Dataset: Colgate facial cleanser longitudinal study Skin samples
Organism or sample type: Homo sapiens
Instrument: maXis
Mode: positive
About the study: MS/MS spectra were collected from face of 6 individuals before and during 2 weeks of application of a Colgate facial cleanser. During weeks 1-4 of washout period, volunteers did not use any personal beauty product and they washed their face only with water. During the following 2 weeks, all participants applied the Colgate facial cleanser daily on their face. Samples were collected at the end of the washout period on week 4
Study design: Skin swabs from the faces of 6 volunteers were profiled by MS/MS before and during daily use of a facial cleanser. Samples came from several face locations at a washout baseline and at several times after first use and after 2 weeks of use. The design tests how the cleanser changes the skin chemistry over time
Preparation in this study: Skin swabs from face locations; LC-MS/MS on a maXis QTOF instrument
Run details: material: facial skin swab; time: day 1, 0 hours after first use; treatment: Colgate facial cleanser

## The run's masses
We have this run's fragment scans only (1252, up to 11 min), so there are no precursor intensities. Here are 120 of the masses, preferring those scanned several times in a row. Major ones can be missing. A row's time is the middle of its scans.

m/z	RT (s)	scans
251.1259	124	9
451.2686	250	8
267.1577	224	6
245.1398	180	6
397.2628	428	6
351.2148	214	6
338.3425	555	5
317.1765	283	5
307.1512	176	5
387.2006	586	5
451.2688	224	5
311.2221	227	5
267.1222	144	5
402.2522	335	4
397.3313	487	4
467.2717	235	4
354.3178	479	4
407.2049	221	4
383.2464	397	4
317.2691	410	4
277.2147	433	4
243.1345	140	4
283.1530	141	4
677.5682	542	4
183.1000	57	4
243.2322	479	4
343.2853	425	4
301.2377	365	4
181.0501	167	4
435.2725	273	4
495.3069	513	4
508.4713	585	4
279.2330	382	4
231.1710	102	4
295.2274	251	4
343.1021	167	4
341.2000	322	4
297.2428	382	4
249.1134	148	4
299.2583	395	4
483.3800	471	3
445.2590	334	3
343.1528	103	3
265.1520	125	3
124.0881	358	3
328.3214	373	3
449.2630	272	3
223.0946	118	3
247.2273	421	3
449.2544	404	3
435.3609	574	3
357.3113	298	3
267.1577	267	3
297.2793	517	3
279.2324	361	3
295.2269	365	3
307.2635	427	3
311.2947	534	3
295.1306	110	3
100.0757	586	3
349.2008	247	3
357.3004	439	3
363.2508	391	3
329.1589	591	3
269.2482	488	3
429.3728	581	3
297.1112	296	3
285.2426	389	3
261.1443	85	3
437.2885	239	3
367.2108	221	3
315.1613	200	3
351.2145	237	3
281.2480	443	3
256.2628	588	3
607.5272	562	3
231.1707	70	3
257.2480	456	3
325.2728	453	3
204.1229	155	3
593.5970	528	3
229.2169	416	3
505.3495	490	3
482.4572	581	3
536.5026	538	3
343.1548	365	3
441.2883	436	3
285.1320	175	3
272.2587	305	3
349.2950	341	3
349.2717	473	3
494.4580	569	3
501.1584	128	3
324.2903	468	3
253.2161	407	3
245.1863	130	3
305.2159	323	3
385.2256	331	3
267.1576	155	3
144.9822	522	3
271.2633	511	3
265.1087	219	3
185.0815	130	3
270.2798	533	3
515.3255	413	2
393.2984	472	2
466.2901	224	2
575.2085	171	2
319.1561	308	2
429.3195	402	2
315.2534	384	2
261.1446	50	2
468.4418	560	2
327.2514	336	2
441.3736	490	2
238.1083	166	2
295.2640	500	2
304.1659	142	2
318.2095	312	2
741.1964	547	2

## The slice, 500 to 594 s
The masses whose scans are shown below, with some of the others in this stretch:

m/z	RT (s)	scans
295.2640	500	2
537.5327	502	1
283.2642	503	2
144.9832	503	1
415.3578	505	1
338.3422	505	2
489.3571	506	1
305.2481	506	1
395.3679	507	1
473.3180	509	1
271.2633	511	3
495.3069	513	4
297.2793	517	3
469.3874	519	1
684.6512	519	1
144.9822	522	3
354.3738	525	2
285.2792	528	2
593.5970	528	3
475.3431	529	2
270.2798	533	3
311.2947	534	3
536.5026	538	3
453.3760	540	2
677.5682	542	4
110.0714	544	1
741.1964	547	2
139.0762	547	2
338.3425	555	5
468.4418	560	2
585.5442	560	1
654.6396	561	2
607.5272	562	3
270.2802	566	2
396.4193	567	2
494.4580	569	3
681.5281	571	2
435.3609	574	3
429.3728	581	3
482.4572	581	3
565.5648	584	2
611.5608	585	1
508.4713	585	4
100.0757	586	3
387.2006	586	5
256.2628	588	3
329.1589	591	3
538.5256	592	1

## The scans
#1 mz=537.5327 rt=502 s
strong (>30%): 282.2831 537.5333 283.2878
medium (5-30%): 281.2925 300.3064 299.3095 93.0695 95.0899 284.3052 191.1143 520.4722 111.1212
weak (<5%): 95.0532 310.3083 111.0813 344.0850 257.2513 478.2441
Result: Best ion formula, uncertain: C34H69N2O2+. A better scan would help confirm this.

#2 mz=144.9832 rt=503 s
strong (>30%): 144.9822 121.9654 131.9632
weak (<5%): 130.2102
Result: Best ion formula, uncertain: C5H2N2NaS+. A better scan would help confirm this.

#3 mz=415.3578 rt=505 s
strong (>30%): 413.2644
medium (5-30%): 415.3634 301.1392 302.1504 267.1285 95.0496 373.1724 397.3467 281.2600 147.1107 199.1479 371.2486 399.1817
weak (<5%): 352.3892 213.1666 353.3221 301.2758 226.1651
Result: Best ion formula, uncertain: C28H47O2+. A better scan would help confirm this. Some main peaks are unassigned, so the spectrum may be mixed.

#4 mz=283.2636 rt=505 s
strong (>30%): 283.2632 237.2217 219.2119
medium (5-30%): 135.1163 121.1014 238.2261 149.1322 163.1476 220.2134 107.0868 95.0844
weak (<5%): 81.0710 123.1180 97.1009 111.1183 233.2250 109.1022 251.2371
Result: Likely formula C18H34O2 ([M+H]+, ion C18H35O2+). Confidence 0.88. Likely class: Fatty Acyls.
Peaks: 81.0710: C6H9+; 95.0844: C7H11+ (loss of C11H24O2); 97.1009: C7H13+ (loss of C11H22O2); 109.1022: C8H13+ (loss of C10H22O2); 121.1014: C9H13+; 135.1163: C10H15+; 149.1322: C11H17+; 219.2119: C16H27+; 233.2250: C17H29+; 237.2217: C16H29O+ (loss of C2H6O); 251.2371: C17H31O+ (loss of CH4O); 283.2632: C18H35O2+ (precursor)

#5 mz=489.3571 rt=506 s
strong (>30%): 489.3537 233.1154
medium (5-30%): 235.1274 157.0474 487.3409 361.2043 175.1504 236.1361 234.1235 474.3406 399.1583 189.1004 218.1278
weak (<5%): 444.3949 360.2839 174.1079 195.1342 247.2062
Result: Best ion formula, uncertain: C30H49O5+.

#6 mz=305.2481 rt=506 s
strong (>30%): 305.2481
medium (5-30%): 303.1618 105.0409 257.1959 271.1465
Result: Comes out with scan 4, and together they fit one molecule, C18H34O2, as [M+H]+ there and [M+Na]+ here. Without that clue: Best ion formula, uncertain: C20H33O2+. A better scan would help confirm this.

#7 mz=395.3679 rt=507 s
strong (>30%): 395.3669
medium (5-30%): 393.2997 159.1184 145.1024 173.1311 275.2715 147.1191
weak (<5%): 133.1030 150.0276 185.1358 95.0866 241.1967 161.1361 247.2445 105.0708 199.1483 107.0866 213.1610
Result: Best ion formula, uncertain: C29H47+. A better scan would help confirm this.

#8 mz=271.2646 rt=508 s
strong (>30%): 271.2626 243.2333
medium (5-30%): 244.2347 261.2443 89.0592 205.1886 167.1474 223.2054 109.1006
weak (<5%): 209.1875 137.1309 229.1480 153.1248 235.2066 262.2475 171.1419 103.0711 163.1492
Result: Best ion formula, uncertain: C17H35O2+. Confidence 0.58. Likely class: Fatty Acyls.
Peaks: 109.1006: C8H13+; 137.1309: C10H17+; 223.2054: C15H27O+; 243.2333: C15H31O2+ (loss of C2H4); 271.2626: C17H35O2+ (precursor)
Candidates for C17H34O2 [M+H]+, with the chance of each: 44% Ethyl pentadecanoate, CCCCCCCCCCCCCCC(=O)OCC; 56% none of these

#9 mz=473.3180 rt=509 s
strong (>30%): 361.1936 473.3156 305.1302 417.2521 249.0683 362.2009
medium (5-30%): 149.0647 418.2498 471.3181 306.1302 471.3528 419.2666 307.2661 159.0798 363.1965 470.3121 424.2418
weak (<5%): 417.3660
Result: Likely formula C29H45O3P ([M+H]+, ion C29H46O3P+). Confidence 0.89. Likely class: Benzene and substituted derivatives.
Peaks: 305.1302: C17H22O3P+ (loss of C12H24); 361.1936: C21H30O3P+ (loss of C8H16); 417.2521: C25H38O3P+ (loss of C4H8); 473.3156: C29H46O3P+ (precursor)
Candidates for C29H45O3P [M+H]+, with the chance of each: 25% CC(C)(C)c1ccc(OP(C)(=O)Oc2ccc(C(C)(C)C)cc2C(C)(C)C)c(C(C)(C)C)c1; 14% bis(2,4-ditert-butylphenyl) methyl phosphite, COP(Oc1ccc(C(C)(C)C)cc1C(C)(C)C)Oc1ccc(C(C)(C)C)cc1C(C)(C)C; 11% Cc1cc(C(C)(C)C)c(OP(O)Oc2ccc(C(C)(C)C)cc2C(C)(C)C)c(C(C)(C)C)c1; 50% none of these

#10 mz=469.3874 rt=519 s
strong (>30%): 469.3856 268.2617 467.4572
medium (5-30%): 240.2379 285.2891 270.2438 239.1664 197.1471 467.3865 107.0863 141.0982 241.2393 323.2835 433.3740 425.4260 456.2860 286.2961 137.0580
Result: Best ion formula, uncertain: C26H54NaO5+. Another ion of the same compound would help confirm this.

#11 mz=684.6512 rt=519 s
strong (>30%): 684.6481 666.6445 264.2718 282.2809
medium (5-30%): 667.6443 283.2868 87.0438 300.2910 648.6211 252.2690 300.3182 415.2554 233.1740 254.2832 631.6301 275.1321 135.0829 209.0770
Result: Ion formula C42H86NO5+; adduct and structure open.

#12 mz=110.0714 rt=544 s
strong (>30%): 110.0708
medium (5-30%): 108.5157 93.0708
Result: Best ion formula, uncertain: C5H8N3+. A better scan would help confirm this.

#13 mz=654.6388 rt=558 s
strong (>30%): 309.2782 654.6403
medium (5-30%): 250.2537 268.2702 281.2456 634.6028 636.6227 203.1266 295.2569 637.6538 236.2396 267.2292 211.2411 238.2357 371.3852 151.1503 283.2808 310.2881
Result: Best ion formula, uncertain: C41H84NO4+. Confidence 0.58.
Peaks: 203.1266: C10H19O4+; 211.2411: C15H31+; 250.2537: C17H32N+; 267.2292: C17H31O2+; 281.2456: C18H33O2+; 309.2782: C20H37O2+; 371.3852: C24H51O2+; 636.6227: C41H82NO3+ (loss of H2O); 654.6403: C41H84NO4+ (precursor)

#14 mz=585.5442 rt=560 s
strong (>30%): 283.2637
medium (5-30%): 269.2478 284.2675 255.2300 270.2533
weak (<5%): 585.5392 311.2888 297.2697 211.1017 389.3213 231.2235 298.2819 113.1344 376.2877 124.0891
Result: Best ion formula, uncertain: C36H73O5+. Confidence 0.83. Likely class: Fatty Acyls.
Peaks: 255.2300: C16H31O2+; 269.2478: C17H33O2+; 283.2637: C18H35O2+; 585.5392: C36H73O5+ (precursor)

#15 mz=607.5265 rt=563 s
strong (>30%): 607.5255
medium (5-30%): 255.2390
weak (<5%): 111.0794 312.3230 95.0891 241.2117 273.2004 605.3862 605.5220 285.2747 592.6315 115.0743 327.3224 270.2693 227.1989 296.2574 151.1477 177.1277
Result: Best ion formula, uncertain: C36H72NaO5+. Another ion of the same compound would help confirm this.

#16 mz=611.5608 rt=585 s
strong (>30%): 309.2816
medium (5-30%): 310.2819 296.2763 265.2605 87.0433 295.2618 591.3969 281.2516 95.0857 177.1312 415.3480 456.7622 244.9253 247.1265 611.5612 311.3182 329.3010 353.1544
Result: Best ion formula, uncertain: C38H75O5+.

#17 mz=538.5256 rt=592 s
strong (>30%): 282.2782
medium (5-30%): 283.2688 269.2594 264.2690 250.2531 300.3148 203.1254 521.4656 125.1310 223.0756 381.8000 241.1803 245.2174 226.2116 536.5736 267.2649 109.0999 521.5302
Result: Fragments with one fitting formula: 125.1310 C9H17+.

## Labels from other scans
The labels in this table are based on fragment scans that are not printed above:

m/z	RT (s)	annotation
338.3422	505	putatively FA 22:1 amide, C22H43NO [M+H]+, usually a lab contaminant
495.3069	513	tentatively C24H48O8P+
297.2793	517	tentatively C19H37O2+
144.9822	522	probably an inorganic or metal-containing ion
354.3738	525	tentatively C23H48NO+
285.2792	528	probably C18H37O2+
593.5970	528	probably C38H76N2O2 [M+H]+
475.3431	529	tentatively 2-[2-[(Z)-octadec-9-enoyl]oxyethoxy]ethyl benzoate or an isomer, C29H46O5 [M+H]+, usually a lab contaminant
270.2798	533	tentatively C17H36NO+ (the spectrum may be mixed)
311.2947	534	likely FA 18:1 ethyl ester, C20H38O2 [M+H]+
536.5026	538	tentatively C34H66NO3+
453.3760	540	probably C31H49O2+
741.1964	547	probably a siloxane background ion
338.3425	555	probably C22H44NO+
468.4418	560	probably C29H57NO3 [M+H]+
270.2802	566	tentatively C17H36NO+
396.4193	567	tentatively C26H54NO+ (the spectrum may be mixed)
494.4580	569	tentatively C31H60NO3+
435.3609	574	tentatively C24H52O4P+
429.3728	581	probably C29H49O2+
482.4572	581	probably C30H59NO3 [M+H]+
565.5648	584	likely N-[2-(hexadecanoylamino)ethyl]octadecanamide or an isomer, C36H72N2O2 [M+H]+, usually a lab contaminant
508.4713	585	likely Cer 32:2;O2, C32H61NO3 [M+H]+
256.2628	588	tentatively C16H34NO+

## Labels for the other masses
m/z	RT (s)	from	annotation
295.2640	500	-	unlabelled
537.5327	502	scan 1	tentatively C34H69N2O2+
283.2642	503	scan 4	probably C18H34O2 [M+H]+
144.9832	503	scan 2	tentatively C5H2N2NaS+
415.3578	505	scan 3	tentatively C28H47O2+ (the spectrum may be mixed)
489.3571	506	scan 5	tentatively C30H49O5+
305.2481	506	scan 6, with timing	tentatively C20H33O2+, though it may just be [M+Na]+ of the molecule that gives 283.2642 (C18H34O2)
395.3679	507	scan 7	tentatively C29H47+
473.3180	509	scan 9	probably C29H45O3P [M+H]+
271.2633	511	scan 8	tentatively C17H35O2+
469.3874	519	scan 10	tentatively C26H54NaO5+, in a PEG-type series, so probably a contaminant
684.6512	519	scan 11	probably C42H86NO5+
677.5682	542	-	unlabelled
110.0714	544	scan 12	tentatively C5H8N3+
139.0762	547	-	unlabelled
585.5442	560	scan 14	tentatively C36H73O5+
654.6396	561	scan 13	tentatively C41H84NO4+
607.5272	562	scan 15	tentatively C36H72NaO5+
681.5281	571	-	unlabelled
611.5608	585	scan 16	tentatively C38H75O5+
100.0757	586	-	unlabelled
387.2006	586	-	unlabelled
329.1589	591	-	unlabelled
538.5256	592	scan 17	unlabelled